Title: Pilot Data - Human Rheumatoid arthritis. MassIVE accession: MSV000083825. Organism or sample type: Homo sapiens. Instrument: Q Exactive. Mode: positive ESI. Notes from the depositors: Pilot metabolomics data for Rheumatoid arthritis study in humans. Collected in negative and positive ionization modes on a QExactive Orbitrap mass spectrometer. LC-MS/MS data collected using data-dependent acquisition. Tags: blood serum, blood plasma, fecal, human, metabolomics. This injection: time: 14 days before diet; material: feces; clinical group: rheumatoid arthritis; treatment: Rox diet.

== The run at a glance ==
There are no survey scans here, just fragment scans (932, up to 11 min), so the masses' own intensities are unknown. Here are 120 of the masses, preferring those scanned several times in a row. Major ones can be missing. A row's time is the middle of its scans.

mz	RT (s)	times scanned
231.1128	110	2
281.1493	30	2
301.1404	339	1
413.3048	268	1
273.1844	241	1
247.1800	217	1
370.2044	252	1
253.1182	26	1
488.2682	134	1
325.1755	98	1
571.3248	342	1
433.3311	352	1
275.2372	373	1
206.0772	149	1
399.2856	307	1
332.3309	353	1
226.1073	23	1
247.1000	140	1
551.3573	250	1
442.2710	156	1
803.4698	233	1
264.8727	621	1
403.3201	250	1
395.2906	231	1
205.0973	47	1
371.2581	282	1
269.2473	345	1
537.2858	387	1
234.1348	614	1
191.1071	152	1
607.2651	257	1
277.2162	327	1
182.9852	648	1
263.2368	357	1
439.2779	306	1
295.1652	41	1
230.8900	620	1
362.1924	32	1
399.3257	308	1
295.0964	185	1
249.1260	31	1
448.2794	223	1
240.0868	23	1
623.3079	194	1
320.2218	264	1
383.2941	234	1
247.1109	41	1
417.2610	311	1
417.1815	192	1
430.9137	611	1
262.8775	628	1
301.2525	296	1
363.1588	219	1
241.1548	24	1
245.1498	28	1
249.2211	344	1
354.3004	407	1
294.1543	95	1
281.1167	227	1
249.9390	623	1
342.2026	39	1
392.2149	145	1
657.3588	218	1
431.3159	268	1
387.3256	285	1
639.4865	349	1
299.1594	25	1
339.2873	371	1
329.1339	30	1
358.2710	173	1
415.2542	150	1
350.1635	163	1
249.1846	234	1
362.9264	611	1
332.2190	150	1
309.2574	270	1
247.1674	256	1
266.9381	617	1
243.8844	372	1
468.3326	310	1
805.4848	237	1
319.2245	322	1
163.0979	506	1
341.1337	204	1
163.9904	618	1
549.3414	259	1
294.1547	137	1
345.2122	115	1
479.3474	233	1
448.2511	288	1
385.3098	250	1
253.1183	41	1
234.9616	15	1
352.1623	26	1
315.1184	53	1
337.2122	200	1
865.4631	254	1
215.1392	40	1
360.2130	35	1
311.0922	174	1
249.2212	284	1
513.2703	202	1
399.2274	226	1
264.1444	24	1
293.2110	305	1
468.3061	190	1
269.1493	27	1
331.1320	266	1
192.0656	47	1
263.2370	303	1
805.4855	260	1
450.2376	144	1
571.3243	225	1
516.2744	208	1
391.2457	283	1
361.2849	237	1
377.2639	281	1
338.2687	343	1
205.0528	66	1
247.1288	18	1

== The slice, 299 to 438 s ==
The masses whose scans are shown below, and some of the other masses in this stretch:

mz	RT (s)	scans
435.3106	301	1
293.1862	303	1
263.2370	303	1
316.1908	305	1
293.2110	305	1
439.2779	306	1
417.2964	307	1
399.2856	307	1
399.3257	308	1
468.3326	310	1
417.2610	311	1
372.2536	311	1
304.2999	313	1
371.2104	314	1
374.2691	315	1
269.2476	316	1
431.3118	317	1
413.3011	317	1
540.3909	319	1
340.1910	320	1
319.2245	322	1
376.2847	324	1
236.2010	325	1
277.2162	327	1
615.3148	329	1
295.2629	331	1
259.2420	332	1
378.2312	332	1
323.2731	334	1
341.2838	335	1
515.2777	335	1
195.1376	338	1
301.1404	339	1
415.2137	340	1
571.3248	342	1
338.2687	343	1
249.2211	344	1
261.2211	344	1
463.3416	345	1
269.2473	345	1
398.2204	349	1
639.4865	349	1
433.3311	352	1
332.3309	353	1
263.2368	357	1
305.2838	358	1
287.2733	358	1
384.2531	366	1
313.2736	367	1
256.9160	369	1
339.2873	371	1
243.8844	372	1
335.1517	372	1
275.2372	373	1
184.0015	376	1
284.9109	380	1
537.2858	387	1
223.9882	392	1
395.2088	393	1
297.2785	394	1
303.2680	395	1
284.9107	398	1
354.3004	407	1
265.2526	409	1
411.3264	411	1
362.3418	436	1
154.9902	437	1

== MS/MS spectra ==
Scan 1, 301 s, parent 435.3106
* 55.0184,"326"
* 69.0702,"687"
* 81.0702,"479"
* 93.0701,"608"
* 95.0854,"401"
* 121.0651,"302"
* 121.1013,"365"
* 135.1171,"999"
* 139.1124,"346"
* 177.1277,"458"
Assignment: Composition C26H43O5+; not identified further. Estimated probability 0.92.
Peaks:
- m/z 55.0184 C3H3O+
- m/z 69.0702 C5H9+
- m/z 81.0702 C6H9+
- m/z 93.0701 C7H9+
- m/z 95.0854 C7H11+
- m/z 121.0651 C8H9O+
- m/z 121.1013 C9H13+
- m/z 135.1171 C10H15+
- m/z 139.1124 C9H15O+
- m/z 177.1277 C12H17O+

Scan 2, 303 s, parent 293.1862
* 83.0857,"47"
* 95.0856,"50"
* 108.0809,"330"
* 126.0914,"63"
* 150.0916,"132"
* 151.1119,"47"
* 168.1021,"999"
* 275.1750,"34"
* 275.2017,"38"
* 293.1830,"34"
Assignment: Composition C16H25N2O3+; not identified further. Estimated probability 0.98.
Peaks:
- m/z 83.0857 C6H11+
- m/z 95.0856 C7H11+
- m/z 108.0809 C7H10N+
- m/z 126.0914 C7H12NO+
- m/z 150.0916 C9H12NO+
- m/z 151.1119 C10H15O+
- m/z 168.1021 C9H14NO2+
- m/z 293.1830 C16H25N2O3+ precursor

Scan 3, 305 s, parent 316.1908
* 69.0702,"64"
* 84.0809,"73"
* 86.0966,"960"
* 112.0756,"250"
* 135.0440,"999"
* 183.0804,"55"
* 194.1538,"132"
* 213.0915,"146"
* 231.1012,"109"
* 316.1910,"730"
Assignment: C19H25NO3, [M+H]+: piperettine or an isomer (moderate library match). C1Oc2ccc(C=CCCCCC(=O)N3CCCCC3)cc2O1. Belongs to Organoheterocyclic compounds > Benzodioxoles.
Peaks:
- m/z 84.0809 C5H10N+
- m/z 86.0966 C5H12N+
- m/z 112.0756 C6H10NO+
- m/z 135.0440 C8H7O2+
- m/z 194.1538 C12H20NO+
- m/z 213.0915 C14H13O2+
- m/z 231.1012 C14H15O3+
- m/z 316.1910 C19H26NO3+ precursor

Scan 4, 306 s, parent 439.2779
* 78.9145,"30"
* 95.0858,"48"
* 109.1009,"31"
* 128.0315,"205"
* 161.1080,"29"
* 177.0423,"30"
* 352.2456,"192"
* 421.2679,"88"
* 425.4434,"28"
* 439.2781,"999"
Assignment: Ion C21H40N2NaO6+, likely [M+Na]+ of C21H40N2O6; structure open. Estimated probability 0.93. Likely class: Carboxylic acids and derivatives.
Peaks:
- m/z 95.0858 C7H11+
- m/z 109.1009 C8H13+
- m/z 128.0315 C3H7NNaO3+
- m/z 161.1080 C10H13N2+
- m/z 352.2456 C18H35NNaO4+
- m/z 421.2679 C21H38N2NaO5+
- m/z 439.2781 C21H40N2NaO6+ precursor
Possible structures for C21H40N2O6 [M+Na]+ (probability):
- CCCCCCCCCCCCCC(O)CC(=O)NCC(=O)NC(CO)C(=O)O (in silico), p=0.07
- CC(C)CCCCCCCCCCC(O)CC(=O)NCC(=O)NC(CO)C(=O)O (in silico), p=0.05
- something else, p=0.88

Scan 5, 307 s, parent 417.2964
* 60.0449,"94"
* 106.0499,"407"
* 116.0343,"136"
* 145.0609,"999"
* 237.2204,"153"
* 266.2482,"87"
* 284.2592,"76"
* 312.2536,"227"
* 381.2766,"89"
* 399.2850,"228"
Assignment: Elutes with scan 4, and together they fit one molecule, C21H40N2O6, as [M+Na]+ there and [M+H]+ here. So this ion is probably C21H41N2O6+.
Peaks:
- m/z 60.0449 C2H6NO+
- m/z 106.0499 C3H8NO3+
- m/z 116.0343 C4H6NO3+
- m/z 145.0609 C5H9N2O3+
- m/z 266.2482 C17H32NO+
- m/z 284.2592 C17H34NO2+
- m/z 312.2536 C18H34NO3+
- m/z 399.2850 C21H39N2O5+
Possible structures for C21H40N2O6 [M+H]+ (probability):
- CCCCCCCCCCCCCC(O)CC(=O)NCC(=O)NC(CO)C(=O)O (in silico), p=0.15
- CC(C)CCCCCCCCCCC(O)CC(=O)NCC(=O)NC(CO)C(=O)O (in silico), p=0.06
- something else, p=0.79

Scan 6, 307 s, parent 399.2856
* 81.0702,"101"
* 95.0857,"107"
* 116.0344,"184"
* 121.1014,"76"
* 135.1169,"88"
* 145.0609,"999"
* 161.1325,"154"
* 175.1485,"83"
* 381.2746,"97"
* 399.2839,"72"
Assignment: Composition C21H39N2O5+; not identified further. Another ion of the same compound would help confirm this. Estimated probability 0.95.
Peaks:
- m/z 81.0702 C6H9+
- m/z 95.0857 C7H11+
- m/z 116.0344 C4H6NO3+
- m/z 121.1014 C9H13+
- m/z 135.1169 C10H15+
- m/z 145.0609 C5H9N2O3+
- m/z 161.1325 C12H17+
- m/z 175.1485 C13H19+
- m/z 381.2746 C21H37N2O4+
- m/z 399.2839 C21H39N2O5+ precursor

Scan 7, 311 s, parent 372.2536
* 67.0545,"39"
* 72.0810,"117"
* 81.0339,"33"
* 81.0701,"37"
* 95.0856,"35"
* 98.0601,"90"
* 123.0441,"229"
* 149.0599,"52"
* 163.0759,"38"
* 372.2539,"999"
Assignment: Ion C23H34NO3+, likely [M+H]+ of C23H33NO3; structure open. Estimated probability 0.87. Likely class: Phenols.
Peaks:
- m/z 67.0545 C5H7+
- m/z 72.0810 C4H10N+
- m/z 81.0339 C5H5O+
- m/z 81.0701 C6H9+
- m/z 95.0856 C7H11+
- m/z 98.0601 C5H8NO+
- m/z 123.0441 C7H7O2+
- m/z 149.0599 C9H9O2+
- m/z 163.0759 C10H11O2+
- m/z 372.2539 C23H34NO3+ precursor
Possible structures for C23H33NO3 [M+H]+ (probability):
- O=C(C=CC=CCCCCCCCCc1ccc(O)c(O)c1)N1CCCC1 (in silico), p=0.17
- something else, p=0.83

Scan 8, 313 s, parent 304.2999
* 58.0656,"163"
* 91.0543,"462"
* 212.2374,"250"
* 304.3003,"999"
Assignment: Composition C21H38N+; not identified further. Estimated probability 1.00.
Peaks:
- m/z 58.0656 C3H8N+
- m/z 91.0543 C7H7+
- m/z 212.2374 C14H30N+
- m/z 304.3003 C21H38N+ precursor

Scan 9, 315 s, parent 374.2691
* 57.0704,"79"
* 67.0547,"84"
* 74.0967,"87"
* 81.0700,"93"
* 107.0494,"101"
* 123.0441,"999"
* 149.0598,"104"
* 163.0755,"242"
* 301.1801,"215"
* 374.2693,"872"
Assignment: Composition C23H36NO3+; not identified further. Estimated probability 1.00. Likely class: Phenols.
Peaks:
- m/z 57.0704 C4H9+
- m/z 67.0547 C5H7+
- m/z 74.0967 C4H12N+
- m/z 81.0700 C6H9+
- m/z 107.0494 C7H7O+
- m/z 123.0441 C7H7O2+
- m/z 149.0598 C9H9O2+
- m/z 163.0755 C10H11O2+
- m/z 301.1801 C19H25O3+
- m/z 374.2693 C23H36NO3+ precursor

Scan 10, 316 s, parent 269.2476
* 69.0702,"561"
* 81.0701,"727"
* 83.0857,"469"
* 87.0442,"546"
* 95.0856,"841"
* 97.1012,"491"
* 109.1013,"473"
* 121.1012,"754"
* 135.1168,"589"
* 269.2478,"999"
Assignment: Composition C17H33O2+; not identified further. Estimated probability 1.00.
Peaks:
- m/z 69.0702 C5H9+
- m/z 81.0701 C6H9+
- m/z 83.0857 C6H11+
- m/z 87.0442 C4H7O2+
- m/z 95.0856 C7H11+
- m/z 97.1012 C7H13+
- m/z 109.1013 C8H13+
- m/z 121.1012 C9H13+
- m/z 135.1168 C10H15+
- m/z 269.2478 C17H33O2+ precursor

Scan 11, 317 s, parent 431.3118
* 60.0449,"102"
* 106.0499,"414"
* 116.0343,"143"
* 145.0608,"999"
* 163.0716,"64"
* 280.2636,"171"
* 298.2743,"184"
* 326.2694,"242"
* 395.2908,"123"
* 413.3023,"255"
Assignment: Ion C22H43N2O6+, likely [M+H]+ of C22H42N2O6; structure open. Estimated probability 0.99. Likely class: Carboxylic acids and derivatives.
Peaks:
- m/z 60.0449 C2H6NO+
- m/z 106.0499 C3H8NO3+
- m/z 116.0343 C4H6NO3+
- m/z 145.0608 C5H9N2O3+
- m/z 163.0716 C5H11N2O4+
- m/z 280.2636 C18H34NO+
- m/z 298.2743 C18H36NO2+
- m/z 326.2694 C19H36NO3+
- m/z 395.2908 C22H39N2O4+
- m/z 413.3023 C22H41N2O5+

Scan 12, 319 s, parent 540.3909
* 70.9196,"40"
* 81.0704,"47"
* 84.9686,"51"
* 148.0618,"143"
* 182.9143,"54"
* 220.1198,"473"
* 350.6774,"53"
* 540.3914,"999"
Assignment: By mass alone: 148.0618 C6H6N5+, 81.0704 C6H9+.

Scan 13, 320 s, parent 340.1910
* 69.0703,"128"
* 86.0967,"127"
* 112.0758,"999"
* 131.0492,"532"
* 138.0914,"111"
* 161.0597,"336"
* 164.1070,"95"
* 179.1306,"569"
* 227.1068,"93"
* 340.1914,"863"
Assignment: Composition C21H26NO3+; not identified further. Estimated probability 0.99. Likely class: Benzodioxoles.
Peaks:
- m/z 69.0703 C5H9+
- m/z 86.0967 C5H12N+
- m/z 112.0758 C6H10NO+
- m/z 131.0492 C9H7O+
- m/z 138.0914 C8H12NO+
- m/z 161.0597 C10H9O2+
- m/z 164.1070 C10H14NO+
- m/z 179.1306 C11H17NO+•
- m/z 227.1068 C15H15O2+
- m/z 340.1914 C21H26NO3+ precursor

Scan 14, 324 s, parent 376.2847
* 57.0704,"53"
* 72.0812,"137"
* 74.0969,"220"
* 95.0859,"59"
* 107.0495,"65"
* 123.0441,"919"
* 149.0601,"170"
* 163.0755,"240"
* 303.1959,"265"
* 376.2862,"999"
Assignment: Ion C23H38NO3+, likely [M+H]+ of C23H37NO3; structure open. Estimated probability 0.90. Likely class: Phenols.
Peaks:
- m/z 57.0704 C4H9+
- m/z 72.0812 C4H10N+
- m/z 74.0969 C4H12N+
- m/z 95.0859 C7H11+
- m/z 107.0495 C7H7O+
- m/z 123.0441 C7H7O2+
- m/z 149.0601 C9H9O2+
- m/z 163.0755 C10H11O2+
- m/z 303.1959 C19H27O3+
- m/z 376.2862 C23H38NO3+ precursor
Possible structures for C23H37NO3 [M+H]+ (probability):
- CC(C)CNC(=O)C=CCCCCCCCCCCc1ccc(O)c(O)c1 (in silico), p=0.14
- something else, p=0.86

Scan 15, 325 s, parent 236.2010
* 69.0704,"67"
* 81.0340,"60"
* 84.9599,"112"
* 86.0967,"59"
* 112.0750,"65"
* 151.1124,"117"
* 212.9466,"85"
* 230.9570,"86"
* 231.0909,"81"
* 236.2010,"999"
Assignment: Likely the lipid FA 10:2 amide of piperidine (C15H25NO, [M+H]+).

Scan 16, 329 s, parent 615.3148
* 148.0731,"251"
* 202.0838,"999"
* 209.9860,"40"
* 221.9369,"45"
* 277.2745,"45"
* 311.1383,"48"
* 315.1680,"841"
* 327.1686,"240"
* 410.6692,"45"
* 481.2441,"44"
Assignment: Ion C33H44N4NaO6+, likely [M+Na]+ of C33H44N4O6; structure open. Estimated probability 0.96. Likely class: Tetrapyrroles and derivatives.
Peaks:
- m/z 148.0731 C7H11NNaO+
- m/z 202.0838 C10H13NNaO2+
- m/z 311.1383 C18H19N2O3+
- m/z 315.1680 C16H24N2NaO3+
- m/z 327.1686 C17H24N2NaO3+
Possible structures for C33H44N4O6 [M+Na]+ (probability):
- C=CC1=C(C)C(Cc2[nH]c(CC3=C(CCC(=O)O)C(C)C(=CC4NC(=O)C(C)C4CC)N3)c(CCC(=O)O)c2C)NC1=O, p=0.14
- something else, p=0.86

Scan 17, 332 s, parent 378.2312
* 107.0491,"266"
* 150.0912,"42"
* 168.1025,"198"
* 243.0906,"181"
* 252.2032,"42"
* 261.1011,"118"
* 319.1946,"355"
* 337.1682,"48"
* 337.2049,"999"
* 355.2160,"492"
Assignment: By mass alone: 168.1025 C9H14NO2+, 107.0491 C7H7O+.

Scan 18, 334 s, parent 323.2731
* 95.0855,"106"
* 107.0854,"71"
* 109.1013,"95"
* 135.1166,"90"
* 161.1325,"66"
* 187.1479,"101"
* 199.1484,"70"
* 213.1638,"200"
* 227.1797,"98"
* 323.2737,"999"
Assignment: Composition C24H35+; not identified further. Estimated probability 0.94.
Peaks:
- m/z 95.0855 C7H11+
- m/z 107.0854 C8H11+
- m/z 109.1013 C8H13+
- m/z 135.1166 C10H15+
- m/z 161.1325 C12H17+
- m/z 187.1479 C14H19+
- m/z 199.1484 C15H19+
- m/z 213.1638 C16H21+
- m/z 227.1797 C17H23+
- m/z 323.2737 C24H35+ precursor

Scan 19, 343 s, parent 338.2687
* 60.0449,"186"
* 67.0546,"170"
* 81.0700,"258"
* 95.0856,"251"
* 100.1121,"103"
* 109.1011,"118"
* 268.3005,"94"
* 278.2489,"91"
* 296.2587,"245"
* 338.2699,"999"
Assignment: Composition C20H36NO3+; not identified further. Estimated probability 1.00.
Peaks:
- m/z 60.0449 C2H6NO+
- m/z 67.0546 C5H7+
- m/z 81.0700 C6H9+
- m/z 95.0856 C7H11+
- m/z 100.1121 C6H14N+
- m/z 109.1011 C8H13+
- m/z 278.2489 C18H32NO+
- m/z 296.2587 C18H34NO2+
- m/z 338.2699 C20H36NO3+ precursor

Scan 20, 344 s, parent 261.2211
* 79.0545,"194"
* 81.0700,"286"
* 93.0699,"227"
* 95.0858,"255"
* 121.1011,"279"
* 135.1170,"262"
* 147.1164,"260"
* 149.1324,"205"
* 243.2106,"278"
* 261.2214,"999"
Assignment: Composition C18H29O+; not identified further. Estimated probability 1.00.
Peaks:
- m/z 79.0545 C6H7+
- m/z 81.0700 C6H9+
- m/z 93.0699 C7H9+
- m/z 95.0858 C7H11+
- m/z 121.1011 C9H13+
- m/z 135.1170 C10H15+
- m/z 147.1164 C11H15+
- m/z 149.1324 C11H17+
- m/z 243.2106 C18H27+
- m/z 261.2214 C18H29O+ precursor

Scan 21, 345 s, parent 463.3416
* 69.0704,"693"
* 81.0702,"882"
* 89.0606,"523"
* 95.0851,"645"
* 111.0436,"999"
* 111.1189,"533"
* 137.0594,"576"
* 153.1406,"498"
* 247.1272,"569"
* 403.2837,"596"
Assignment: Composition C28H47O5+; not identified further. Estimated probability 0.92.
Peaks:
- m/z 69.0704 C5H9+
- m/z 81.0702 C6H9+
- m/z 95.0851 C7H11+
- m/z 111.0436 C6H7O2+
- m/z 137.0594 C8H9O2+
- m/z 403.2837 C25H39O4+
Possible structures for C28H46O5 [M+H]+ (probability):
- COC1=C(OC)C(=O)C(CC=C(C)CCCC(C)CCCC(C)CCCC(C)C)=C(O)C1=O, p=0.29
- something else, p=0.71

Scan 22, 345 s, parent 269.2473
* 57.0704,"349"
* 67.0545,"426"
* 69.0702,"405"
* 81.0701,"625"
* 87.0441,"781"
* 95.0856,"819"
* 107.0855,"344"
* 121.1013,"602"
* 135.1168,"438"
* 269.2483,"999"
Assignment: Composition C17H33O2+; not identified further. Estimated probability 1.00.
Peaks:
- m/z 57.0704 C4H9+
- m/z 67.0545 C5H7+
- m/z 69.0702 C5H9+
- m/z 81.0701 C6H9+
- m/z 87.0441 C4H7O2+
- m/z 95.0856 C7H11+
- m/z 107.0855 C8H11+
- m/z 121.1013 C9H13+
- m/z 135.1168 C10H15+
- m/z 269.2483 C17H33O2+ precursor

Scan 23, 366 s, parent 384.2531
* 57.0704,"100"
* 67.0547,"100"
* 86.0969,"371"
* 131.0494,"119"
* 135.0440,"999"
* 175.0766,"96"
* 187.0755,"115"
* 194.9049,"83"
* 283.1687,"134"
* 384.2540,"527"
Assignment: guineensine, C24H33NO3, [M+H]+, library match (level 2). SMILES CC(C)CNC(=O)C=CC=CCCCCCCC=Cc1ccc2c(c1)OCO2 Chain, branch and double-bond positions are not determined.
Peaks:
- m/z 57.0704 C4H9+
- m/z 67.0547 C5H7+
- m/z 86.0969 C5H12N+
- m/z 131.0494 C9H7O+
- m/z 135.0440 C8H7O2+
- m/z 187.0755 C12H11O2+
- m/z 283.1687 C19H23O2+
- m/z 384.2540 C24H34NO3+ precursor

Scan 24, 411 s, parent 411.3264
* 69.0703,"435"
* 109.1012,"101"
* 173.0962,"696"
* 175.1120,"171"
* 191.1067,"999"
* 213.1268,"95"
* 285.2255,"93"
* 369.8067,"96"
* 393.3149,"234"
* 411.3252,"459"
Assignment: Composition C28H43O2+; not identified further. Estimated probability 1.00. Likely class: Steroids and steroid derivatives.
Peaks:
- m/z 69.0703 C5H9+
- m/z 109.1012 C8H13+
- m/z 173.0962 C12H13O+
- m/z 175.1120 C12H15O+
- m/z 191.1067 C12H15O2+
- m/z 213.1268 C15H17O+
- m/z 393.3149 C28H41O+
- m/z 411.3252 C28H43O2+ precursor

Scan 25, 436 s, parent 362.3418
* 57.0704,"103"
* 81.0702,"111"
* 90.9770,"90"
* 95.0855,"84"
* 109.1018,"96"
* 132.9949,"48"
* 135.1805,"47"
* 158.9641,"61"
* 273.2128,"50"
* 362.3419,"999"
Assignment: Composition C24H44NO+; not identified further. Estimated probability 0.98.
Peaks:
- m/z 57.0704 C4H9+
- m/z 81.0702 C6H9+
- m/z 95.0855 C7H11+
- m/z 109.1018 C8H13+
- m/z 362.3419 C24H44NO+ precursor

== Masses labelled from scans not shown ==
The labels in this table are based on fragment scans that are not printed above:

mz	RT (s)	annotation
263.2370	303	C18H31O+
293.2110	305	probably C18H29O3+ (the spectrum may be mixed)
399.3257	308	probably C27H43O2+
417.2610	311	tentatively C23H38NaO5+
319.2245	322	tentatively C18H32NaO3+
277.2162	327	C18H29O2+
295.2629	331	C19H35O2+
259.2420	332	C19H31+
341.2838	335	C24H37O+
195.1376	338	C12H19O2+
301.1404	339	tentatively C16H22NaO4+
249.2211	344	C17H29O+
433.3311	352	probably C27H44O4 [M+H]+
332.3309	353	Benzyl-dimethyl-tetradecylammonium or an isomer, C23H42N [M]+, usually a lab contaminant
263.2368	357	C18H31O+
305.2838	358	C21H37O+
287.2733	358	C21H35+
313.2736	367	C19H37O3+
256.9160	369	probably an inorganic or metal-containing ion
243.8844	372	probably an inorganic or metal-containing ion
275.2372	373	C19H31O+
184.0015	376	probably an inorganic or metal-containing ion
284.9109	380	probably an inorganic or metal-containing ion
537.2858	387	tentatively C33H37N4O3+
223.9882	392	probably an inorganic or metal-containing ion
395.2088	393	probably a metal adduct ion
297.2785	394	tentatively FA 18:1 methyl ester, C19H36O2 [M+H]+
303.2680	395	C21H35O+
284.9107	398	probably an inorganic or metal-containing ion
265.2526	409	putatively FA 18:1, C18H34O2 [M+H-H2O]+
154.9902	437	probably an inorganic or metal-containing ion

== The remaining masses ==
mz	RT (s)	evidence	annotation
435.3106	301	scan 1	C26H43O5+
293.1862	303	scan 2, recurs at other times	C16H25N2O3+ (perhaps background, or a peak's tail)
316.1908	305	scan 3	tentatively piperettine or an isomer, C19H25NO3 [M+H]+
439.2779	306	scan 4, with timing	probably [M+Na]+ of the molecule that gives 417.2964 (C21H40N2O6)
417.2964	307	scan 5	probably C21H40N2O6 [M+H]+
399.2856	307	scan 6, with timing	probably [M+H-H2O]+ of the molecule that gives 417.2964 (C21H40N2O6)
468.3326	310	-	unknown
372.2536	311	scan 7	probably C23H33NO3 [M+H]+
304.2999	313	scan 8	C21H38N+
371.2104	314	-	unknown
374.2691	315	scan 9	C23H36NO3+
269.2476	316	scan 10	C17H33O2+
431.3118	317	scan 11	probably C22H42N2O6 [M+H]+
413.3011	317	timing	probably [M+H-H2O]+ of the molecule that gives 431.3118 (C22H42N2O6)
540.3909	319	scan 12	unknown
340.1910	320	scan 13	C21H26NO3+
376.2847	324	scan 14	probably C23H37NO3 [M+H]+
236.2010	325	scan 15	likely FA 10:2 amide of piperidine, C15H25NO [M+H]+
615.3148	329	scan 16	probably C33H44N4O6 [M+Na]+
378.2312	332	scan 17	unknown
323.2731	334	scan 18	C24H35+
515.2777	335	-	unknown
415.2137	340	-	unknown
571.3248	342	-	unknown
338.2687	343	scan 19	C20H36NO3+
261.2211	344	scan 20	C18H29O+
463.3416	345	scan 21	C28H47O5+
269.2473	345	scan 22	C17H33O2+
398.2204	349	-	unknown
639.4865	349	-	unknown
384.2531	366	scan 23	putatively guineensine or an isomer, C24H33NO3 [M+H]+
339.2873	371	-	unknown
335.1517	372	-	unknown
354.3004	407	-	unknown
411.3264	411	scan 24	C28H43O2+
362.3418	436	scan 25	C24H44NO+

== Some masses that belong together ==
- At 307 s, 3 masses probably come from one molecule, C21H40N2O6: 417.2964 [M+H]+, 439.2779 [M+Na]+ and 399.2856 [M+H-H2O]+.
- At 317 s, 2 masses probably come from one molecule, C22H42N2O6: 431.3118 [M+H]+ and 413.3011 [M+H-H2O]+.